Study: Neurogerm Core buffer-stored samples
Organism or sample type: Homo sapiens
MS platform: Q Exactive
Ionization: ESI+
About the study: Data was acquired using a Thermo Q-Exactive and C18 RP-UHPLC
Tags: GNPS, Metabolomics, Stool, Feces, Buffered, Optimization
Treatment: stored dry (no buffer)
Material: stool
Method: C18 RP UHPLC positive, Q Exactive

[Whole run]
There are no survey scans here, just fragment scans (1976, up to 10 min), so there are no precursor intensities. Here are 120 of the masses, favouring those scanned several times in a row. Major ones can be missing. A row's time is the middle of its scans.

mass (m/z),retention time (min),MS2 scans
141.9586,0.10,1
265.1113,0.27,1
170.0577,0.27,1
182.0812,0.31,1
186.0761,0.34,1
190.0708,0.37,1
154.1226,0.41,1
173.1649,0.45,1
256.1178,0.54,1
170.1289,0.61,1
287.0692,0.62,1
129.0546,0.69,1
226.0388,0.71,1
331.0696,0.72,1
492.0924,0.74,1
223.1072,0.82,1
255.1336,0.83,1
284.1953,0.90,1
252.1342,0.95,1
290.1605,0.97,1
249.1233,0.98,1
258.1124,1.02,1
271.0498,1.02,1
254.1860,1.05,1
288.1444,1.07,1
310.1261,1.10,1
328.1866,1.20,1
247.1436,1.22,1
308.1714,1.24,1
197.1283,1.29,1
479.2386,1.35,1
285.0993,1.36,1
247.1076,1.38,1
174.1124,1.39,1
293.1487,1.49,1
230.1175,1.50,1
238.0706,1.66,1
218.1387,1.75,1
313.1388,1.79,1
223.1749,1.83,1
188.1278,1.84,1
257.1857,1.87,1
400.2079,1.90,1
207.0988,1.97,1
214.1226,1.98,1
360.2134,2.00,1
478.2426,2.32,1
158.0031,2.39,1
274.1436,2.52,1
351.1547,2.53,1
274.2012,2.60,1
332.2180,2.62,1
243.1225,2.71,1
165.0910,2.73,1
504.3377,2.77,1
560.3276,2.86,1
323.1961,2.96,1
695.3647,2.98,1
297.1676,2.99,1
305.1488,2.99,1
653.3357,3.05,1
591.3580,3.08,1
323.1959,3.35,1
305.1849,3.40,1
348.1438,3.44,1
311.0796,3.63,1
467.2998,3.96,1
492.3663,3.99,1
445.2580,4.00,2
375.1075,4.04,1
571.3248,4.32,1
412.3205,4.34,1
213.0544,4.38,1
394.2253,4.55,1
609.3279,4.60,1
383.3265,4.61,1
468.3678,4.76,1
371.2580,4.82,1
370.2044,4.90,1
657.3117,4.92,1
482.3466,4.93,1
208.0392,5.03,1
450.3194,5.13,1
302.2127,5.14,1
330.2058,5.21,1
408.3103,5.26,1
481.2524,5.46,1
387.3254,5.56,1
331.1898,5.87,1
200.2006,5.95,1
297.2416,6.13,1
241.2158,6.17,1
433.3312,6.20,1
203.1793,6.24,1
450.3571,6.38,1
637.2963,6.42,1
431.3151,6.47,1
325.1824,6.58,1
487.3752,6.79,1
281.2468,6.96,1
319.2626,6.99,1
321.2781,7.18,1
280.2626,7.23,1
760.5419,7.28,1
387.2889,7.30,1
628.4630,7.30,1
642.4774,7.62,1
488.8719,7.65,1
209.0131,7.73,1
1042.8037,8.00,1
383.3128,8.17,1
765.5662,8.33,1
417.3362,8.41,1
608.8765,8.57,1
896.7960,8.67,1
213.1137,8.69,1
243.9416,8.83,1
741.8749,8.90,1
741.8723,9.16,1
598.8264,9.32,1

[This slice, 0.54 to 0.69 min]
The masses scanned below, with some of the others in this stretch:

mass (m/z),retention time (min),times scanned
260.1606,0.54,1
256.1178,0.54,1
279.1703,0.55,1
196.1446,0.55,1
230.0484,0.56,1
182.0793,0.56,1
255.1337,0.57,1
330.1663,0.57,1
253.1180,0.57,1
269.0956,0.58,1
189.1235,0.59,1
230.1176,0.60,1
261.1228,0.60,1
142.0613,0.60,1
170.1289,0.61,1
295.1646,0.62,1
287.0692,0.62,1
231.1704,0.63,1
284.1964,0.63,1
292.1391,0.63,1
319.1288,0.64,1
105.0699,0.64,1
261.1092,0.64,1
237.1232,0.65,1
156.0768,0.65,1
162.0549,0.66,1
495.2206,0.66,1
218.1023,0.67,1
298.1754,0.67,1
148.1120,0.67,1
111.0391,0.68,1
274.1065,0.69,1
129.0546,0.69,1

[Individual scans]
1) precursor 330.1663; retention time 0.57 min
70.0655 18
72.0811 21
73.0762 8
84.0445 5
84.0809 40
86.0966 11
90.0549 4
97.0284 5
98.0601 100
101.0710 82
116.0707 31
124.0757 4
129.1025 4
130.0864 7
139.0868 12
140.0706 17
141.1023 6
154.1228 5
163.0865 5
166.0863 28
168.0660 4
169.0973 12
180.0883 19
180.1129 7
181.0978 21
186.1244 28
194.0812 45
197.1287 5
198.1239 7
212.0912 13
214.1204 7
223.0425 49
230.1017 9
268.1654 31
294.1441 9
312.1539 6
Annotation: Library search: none. Formula: undetermined. Fragments with one fitting formula: 169.0973 C8H13N2O2+, 141.1023 C7H13N2O+, 140.0706 C7H10NO2+, 139.0868 C7H11N2O+, 130.0864 C6H12NO2+, 116.0707 C5H10NO2+, 101.0710 C4H9N2O+, 98.0601 C5H8NO+, 86.0966 C5H12N+, 84.0809 C5H10N+, 73.0762 C3H9N2+, 72.0811 C4H10N+, 70.0655 C4H8N+. Commonly read as 84.0809 (lysine or pipecolate immonium), 70.0655 (proline immonium), though other structures fit.

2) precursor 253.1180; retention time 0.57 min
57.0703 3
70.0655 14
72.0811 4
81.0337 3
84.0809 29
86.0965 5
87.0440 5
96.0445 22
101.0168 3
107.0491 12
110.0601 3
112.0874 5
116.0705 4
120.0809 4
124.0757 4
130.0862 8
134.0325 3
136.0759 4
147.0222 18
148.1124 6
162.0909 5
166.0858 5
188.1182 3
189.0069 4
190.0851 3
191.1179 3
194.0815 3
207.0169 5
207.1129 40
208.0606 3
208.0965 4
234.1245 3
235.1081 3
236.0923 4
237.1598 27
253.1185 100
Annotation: Likely formula C12H16N2O4 ([M+H]+, ion C12H17N2O4+).
Fragment ions: m/z 253.1185 C12H17N2O4+ precursor; m/z 236.0923 C12H14NO4+ (NH3 lost); m/z 235.1081 C12H15N2O3+ (H2O lost); m/z 208.0965 C11H14NO3+ (CH3NO lost); m/z 208.0606 C10H10NO4+ (C2H7N lost); m/z 207.1129 C11H15N2O2+ (CH2O2 lost); m/z 194.0815 C10H12NO3+ (C2H5NO lost); m/z 191.1179 C11H15N2O+ (CH2O3 lost); m/z 166.0858 C9H12NO2+ (C3H5NO2 lost); m/z 162.0909 C10H12NO+ (C2H5NO3 lost); m/z 148.1124 C10H14N+; m/z 136.0759 C8H10NO+; m/z 130.0862 C6H12NO2+; m/z 124.0757 C7H10NO+; m/z 120.0809 C8H10N+; m/z 116.0705 C5H10NO2+; m/z 110.0601 C6H8NO+; m/z 107.0491 C7H7O+; m/z 96.0445 C5H6NO+; m/z 87.0440 C4H7O2+; m/z 86.0965 C5H12N+; m/z 84.0809 C5H10N+; m/z 81.0337 C5H5O+; m/z 72.0811 C4H10N+; m/z 70.0655 C4H8N+; m/z 57.0703 C4H9+

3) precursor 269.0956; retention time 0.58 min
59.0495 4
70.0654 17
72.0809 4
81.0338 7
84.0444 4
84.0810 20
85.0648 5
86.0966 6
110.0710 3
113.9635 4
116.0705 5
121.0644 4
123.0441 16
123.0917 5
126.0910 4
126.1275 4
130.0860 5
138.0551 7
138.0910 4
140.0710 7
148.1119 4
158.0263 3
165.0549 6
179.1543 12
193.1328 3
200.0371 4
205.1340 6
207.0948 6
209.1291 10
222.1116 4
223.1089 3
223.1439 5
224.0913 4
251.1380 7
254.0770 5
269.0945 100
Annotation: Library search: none. Ranked ion formulas (unconfirmed): C12H17N2O3S+, score 0.52. If right, neutral C12H16N2O3S, [M+H]+. Under C12H17N2O3S+: fragment formulas: 222.1116 C12H16NO3+, 209.1291 C11H17N2O2+, 207.0948 C11H15N2S+, 205.1340 C12H17N2O+, 200.0371 C8H10NO3S+, 193.1328 C11H17N2O+, 165.0549 C9H9O3+, 158.0263 C6H8NO2S+, 148.1119 C10H14N+, 140.0710 C7H10NO2+, 138.0910 C8H12NO+, 138.0551 C7H8NO2+, 130.0860 C6H12NO2+, 126.0910 C7H12NO+, 123.0917 C7H11N2+, 123.0441 C7H7O2+, 121.0644 C8H9O+, 116.0705 C5H10NO2+, 113.9635 C3NO2S+, 86.0966 C5H12N+, 85.0648 C5H9O+, 84.0810 C5H10N+, 84.0444 C4H6NO+, 81.0338 C5H5O+, 72.0809 C4H10N+, 70.0654 C4H8N+, 59.0495 C3H7O+.

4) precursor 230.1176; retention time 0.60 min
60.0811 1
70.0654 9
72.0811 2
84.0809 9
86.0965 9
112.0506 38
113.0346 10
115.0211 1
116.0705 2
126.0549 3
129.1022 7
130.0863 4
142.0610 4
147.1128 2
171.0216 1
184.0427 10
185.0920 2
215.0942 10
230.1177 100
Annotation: Composition C14H16NO2+; not identified further. This scan alone may not settle the call.

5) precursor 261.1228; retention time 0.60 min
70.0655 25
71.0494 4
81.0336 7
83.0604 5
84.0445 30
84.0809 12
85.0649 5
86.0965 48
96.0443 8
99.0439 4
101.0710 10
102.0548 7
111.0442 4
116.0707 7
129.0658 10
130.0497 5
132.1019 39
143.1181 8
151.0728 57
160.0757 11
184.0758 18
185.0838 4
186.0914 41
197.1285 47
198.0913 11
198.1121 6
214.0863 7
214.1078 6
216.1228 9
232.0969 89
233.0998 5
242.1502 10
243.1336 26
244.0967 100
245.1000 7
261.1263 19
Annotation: Likely formula C14H16N2O3 ([M+H]+, ion C14H17N2O3+).
Structure candidates for C14H16N2O3 [M+H]+, most likely first: O=C(O)CCC1NCCc2c1[nH]c1ccc(O)cc21 (in silico) (0.13); not listed (0.87)
Fragment ions: m/z 261.1263 C14H17N2O3+ precursor; m/z 244.0967 C14H14NO3+ (NH3 lost); m/z 232.0969 C13H14NO3+ (CH3N lost); m/z 214.0863 C13H12NO2+ (CH5NO lost); m/z 198.0913 C13H12NO+ (CH5NO2 lost); m/z 186.0914 C12H12NO+ (C2H5NO2 lost); m/z 184.0758 C12H10NO+ (C2H7NO2 lost); m/z 160.0757 C10H10NO+; m/z 130.0497 C5H8NO3+; m/z 129.0658 C5H9N2O2+; m/z 116.0707 C5H10NO2+; m/z 102.0548 C4H8NO2+; m/z 101.0710 C4H9N2O+; m/z 96.0443 C5H6NO+; m/z 86.0965 C5H12N+; m/z 85.0649 C5H9O+; m/z 84.0809 C5H10N+; m/z 84.0445 C4H6NO+; m/z 83.0604 C4H7N2+; m/z 81.0336 C5H5O+; m/z 70.0655 C4H8N+

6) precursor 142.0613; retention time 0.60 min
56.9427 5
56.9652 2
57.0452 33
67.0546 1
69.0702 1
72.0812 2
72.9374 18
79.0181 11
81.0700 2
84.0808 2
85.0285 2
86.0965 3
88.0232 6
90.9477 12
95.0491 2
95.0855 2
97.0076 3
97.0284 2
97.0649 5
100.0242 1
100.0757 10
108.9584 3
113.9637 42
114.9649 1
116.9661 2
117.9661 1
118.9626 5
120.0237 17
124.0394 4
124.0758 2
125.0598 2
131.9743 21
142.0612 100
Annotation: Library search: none. Formula: undetermined. Fragments with one fitting formula: 97.0649 C6H9O+, 85.0285 C4H5O2+, 57.0452 C2H5N2+.

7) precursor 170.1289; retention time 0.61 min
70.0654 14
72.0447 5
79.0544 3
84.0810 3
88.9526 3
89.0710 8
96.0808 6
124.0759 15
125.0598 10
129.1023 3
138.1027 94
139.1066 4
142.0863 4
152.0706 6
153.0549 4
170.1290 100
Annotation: Best ion formula, uncertain: C8H16N3O+.
Fragment ions: m/z 170.1290 C8H16N3O+ precursor; m/z 138.1027 C7H12N3+ (CH4O lost); m/z 124.0759 C7H10NO+ (CH6N2 lost); m/z 96.0808 C6H10N+ (C2H6N2O lost); m/z 89.0710 C3H9N2O+ (C5H7N lost); m/z 72.0447 C3H6NO+ (C5H10N2 lost); m/z 70.0654 C4H8N+

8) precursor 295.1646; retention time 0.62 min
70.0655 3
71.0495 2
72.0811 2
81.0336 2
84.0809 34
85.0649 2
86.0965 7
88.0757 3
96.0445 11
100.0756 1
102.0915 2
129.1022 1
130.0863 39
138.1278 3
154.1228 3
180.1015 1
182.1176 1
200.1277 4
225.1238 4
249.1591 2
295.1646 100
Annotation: Composition C15H23N2O4+; not identified further. Class: Carboxylic acids and derivatives.
Fragment ions: m/z 295.1646 C15H23N2O4+ precursor; m/z 249.1591 C14H21N2O2+ (CH2O2 lost); m/z 225.1238 C11H17N2O3+ (C4H6O lost); m/z 200.1277 C10H18NO3+ (C5H5NO lost); m/z 154.1228 C9H16NO+; m/z 138.1278 C9H16N+; m/z 130.0863 C6H12NO2+; m/z 102.0915 C5H12NO+; m/z 96.0445 C5H6NO+; m/z 88.0757 C4H10NO+; m/z 86.0965 C5H12N+; m/z 85.0649 C5H9O+; m/z 84.0809 C5H10N+; m/z 81.0336 C5H5O+; m/z 72.0811 C4H10N+; m/z 71.0495 C4H7O+; m/z 70.0655 C4H8N+

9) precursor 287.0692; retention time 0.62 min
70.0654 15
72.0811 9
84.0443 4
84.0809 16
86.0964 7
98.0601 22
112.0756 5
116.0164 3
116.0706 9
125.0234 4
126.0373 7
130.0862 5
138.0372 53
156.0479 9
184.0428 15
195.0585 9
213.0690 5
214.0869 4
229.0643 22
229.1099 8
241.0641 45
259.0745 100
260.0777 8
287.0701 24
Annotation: Likely formula C11H14N2O5S ([M+H]+, ion C11H15N2O5S+).
Fragment ions: m/z 287.0701 C11H15N2O5S+ precursor; m/z 259.0745 C10H15N2O4S+ (CO lost); m/z 241.0641 C10H13N2O3S+ (CH2O2 lost); m/z 229.0643 C9H13N2O3S+ (C2H2O2 lost); m/z 213.0690 C9H13N2O2S+ (C2H2O3 lost); m/z 195.0585 C9H11N2OS+ (C2H4O4 lost); m/z 184.0428 C8H10NO2S+; m/z 156.0479 C7H10NOS+; m/z 138.0372 C7H8NS+; m/z 130.0862 C6H12NO2+; m/z 126.0373 C6H8NS+; m/z 116.0706 C5H10NO2+; m/z 112.0756 C6H10NO+; m/z 98.0601 C5H8NO+; m/z 86.0964 C5H12N+; m/z 84.0809 C5H10N+; m/z 84.0443 C4H6NO+; m/z 72.0811 C4H10N+; m/z 70.0654 C4H8N+

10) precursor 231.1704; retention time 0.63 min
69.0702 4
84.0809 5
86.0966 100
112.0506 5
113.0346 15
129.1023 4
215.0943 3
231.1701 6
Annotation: Tentatively H-Ile-Val-OH, CCC(C)C(N)C(=O)NC(C(=O)O)C(C)C or a related isomer (C11H22N2O3, [M+H]+). Class: Carboxylic acids and derivatives.
Fragment ions: m/z 231.1701 C11H23N2O3+ precursor; m/z 129.1023 C6H13N2O+; m/z 113.0346 C4H5N2O2+; m/z 86.0966 C5H12N+; m/z 84.0809 C5H10N+; m/z 69.0702 C5H9+

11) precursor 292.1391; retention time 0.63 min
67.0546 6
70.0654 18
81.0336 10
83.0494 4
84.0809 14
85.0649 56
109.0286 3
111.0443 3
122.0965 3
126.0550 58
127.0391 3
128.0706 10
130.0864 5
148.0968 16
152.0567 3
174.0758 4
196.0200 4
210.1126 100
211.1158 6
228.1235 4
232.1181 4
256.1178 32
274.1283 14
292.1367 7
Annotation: Likely formula C12H21NO7 ([M+H]+, ion C12H22NO7+).
Fragment ions: m/z 292.1367 C12H22NO7+ precursor; m/z 274.1283 C12H20NO6+ (H2O lost); m/z 256.1178 C12H18NO5+ (2 H2O lost); m/z 210.1126 C11H16NO3+; m/z 174.0758 C7H12NO4+; m/z 148.0968 C6H14NO3+; m/z 130.0864 C6H12NO2+; m/z 128.0706 C6H10NO2+; m/z 126.0550 C6H8NO2+; m/z 85.0649 C5H9O+; m/z 84.0809 C5H10N+; m/z 81.0336 C5H5O+; m/z 70.0654 C4H8N+; m/z 67.0546 C5H7+

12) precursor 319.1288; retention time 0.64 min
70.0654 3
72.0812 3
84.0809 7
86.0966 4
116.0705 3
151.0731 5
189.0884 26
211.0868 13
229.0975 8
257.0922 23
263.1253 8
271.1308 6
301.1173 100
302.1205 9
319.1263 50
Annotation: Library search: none. Ranked ion formulas (unconfirmed): C16H19N2O5+, score 0.81. If right, neutral C16H18N2O5, [M+H]+. Under C16H19N2O5+: fragment formulas: 301.1173 C16H17N2O4+, 257.0922 C14H13N2O3+, 229.0975 C13H13N2O2+, 211.0868 C13H11N2O+, 84.0809 C5H10N+. Neutral losses: H2O to 301.1173.

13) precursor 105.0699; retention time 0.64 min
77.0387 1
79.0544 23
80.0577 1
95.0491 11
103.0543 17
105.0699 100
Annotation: Composition C8H9+; not identified further.

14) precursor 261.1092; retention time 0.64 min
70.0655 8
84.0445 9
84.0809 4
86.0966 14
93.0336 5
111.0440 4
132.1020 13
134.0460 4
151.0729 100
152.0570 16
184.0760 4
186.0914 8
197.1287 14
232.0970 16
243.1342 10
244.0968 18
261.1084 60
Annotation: Best ion formula, uncertain: C11H13N6O2+.
Fragment ions: m/z 261.1084 C11H13N6O2+ precursor; m/z 152.0570 C5H6N5O+; m/z 93.0336 C6H5O+; m/z 84.0445 C4H6NO+; m/z 70.0655 C4H8N+

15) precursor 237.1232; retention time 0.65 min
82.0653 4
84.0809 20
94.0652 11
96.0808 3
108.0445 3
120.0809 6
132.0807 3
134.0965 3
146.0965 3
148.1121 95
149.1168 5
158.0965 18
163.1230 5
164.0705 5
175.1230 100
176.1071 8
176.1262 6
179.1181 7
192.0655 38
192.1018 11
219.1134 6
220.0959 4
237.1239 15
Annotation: Composition C12H17N2O3+; not identified further.
Structure candidates for C12H18N2O4 [M+H-H2O]+, most likely first: pyrraline, NC(CCCCn1c(C=O)ccc1CO)C(=O)O (0.25); not listed (0.75)
Fragment ions: m/z 237.1239 C12H17N2O3+ precursor; m/z 219.1134 C12H15N2O2+ (H2O lost); m/z 192.1018 C11H14NO2+ (CH3NO lost); m/z 192.0655 C10H10NO3+ (C2H7N lost); m/z 179.1181 C10H15N2O+ (C2H2O2 lost); m/z 176.1071 C11H14NO+ (CH3NO2 lost); m/z 175.1230 C11H15N2+ (CH2O3 lost); m/z 164.0705 C9H10NO2+ (C3H7NO lost); m/z 163.1230 C10H15N2+ (C2H2O3 lost); m/z 158.0965 C11H12N+ (CH5NO3 lost); m/z 148.1121 C10H14N+ (C2H3NO3 lost); m/z 120.0809 C8H10N+; m/z 94.0652 C6H8N+; m/z 84.0809 C5H10N+; m/z 82.0653 C5H8N+

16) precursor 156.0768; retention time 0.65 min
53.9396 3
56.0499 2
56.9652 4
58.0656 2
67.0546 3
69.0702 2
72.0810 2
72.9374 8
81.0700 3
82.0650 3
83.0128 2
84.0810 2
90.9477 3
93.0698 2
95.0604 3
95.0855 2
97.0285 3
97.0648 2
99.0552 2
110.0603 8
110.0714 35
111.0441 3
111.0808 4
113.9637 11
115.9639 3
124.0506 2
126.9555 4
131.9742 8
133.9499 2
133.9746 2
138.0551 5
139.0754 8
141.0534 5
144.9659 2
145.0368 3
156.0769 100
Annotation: Likely formula C6H9N3O2 ([M+H]+, ion C6H10N3O2+).

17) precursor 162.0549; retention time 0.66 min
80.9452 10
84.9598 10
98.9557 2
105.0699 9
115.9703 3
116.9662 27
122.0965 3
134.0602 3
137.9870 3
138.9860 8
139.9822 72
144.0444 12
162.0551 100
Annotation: Reads as magnesium adduct ion (MgC3H12N3OS+).

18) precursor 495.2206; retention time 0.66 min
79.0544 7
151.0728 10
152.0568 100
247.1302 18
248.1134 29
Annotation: Likely formula C11H13N5O2 ([2M+H]+, ion C22H27N10O4+). This ion alone may not settle the call.
Fragment ions: m/z 248.1134 C11H14N5O2+; m/z 247.1302 C11H15N6O+; m/z 152.0568 C5H6N5O+; m/z 79.0544 C6H7+

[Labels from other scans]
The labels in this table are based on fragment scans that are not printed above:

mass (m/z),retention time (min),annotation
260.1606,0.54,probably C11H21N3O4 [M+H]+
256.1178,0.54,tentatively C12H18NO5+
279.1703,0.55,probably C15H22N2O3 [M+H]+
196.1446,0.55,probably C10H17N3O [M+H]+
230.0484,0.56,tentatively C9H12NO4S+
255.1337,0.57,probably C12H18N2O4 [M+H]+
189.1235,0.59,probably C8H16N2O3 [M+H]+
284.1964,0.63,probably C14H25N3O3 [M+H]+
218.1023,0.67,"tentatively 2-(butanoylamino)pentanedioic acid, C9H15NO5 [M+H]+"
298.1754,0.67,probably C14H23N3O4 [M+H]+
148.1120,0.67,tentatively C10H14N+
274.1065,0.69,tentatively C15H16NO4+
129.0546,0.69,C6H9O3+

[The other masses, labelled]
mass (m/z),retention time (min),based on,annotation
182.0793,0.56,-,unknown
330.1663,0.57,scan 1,unknown
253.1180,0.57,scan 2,probably C12H16N2O4 [M+H]+
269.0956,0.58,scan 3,unknown
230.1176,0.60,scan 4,probably C14H16NO2+
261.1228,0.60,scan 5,probably C14H16N2O3 [M+H]+
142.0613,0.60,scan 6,unknown
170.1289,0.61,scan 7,tentatively C8H16N3O+
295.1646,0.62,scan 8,C15H23N2O4+
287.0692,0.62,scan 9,probably C11H14N2O5S [M+H]+
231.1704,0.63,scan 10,"tentatively H-Ile-Val-OH or an isomer, C11H22N2O3 [M+H]+"
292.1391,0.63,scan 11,probably C12H21NO7 [M+H]+
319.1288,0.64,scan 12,unknown
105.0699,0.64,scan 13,probably C8H9+
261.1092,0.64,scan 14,tentatively C11H13N6O2+
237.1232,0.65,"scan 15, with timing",probably [M+H-H2O]+ of the molecule that gives 255.1337 (C12H18N2O4)
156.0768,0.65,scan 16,probably C6H9N3O2 [M+H]+
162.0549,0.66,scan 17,probably a magnesium adduct ion
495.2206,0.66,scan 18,probably C11H13N5O2 [2M+H]+
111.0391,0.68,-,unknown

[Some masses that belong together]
- At 0.57 min, 2 masses probably come from one molecule, C12H18N2O4: 255.1337 [M+H]+ and 237.1232 [M+H-H2O]+.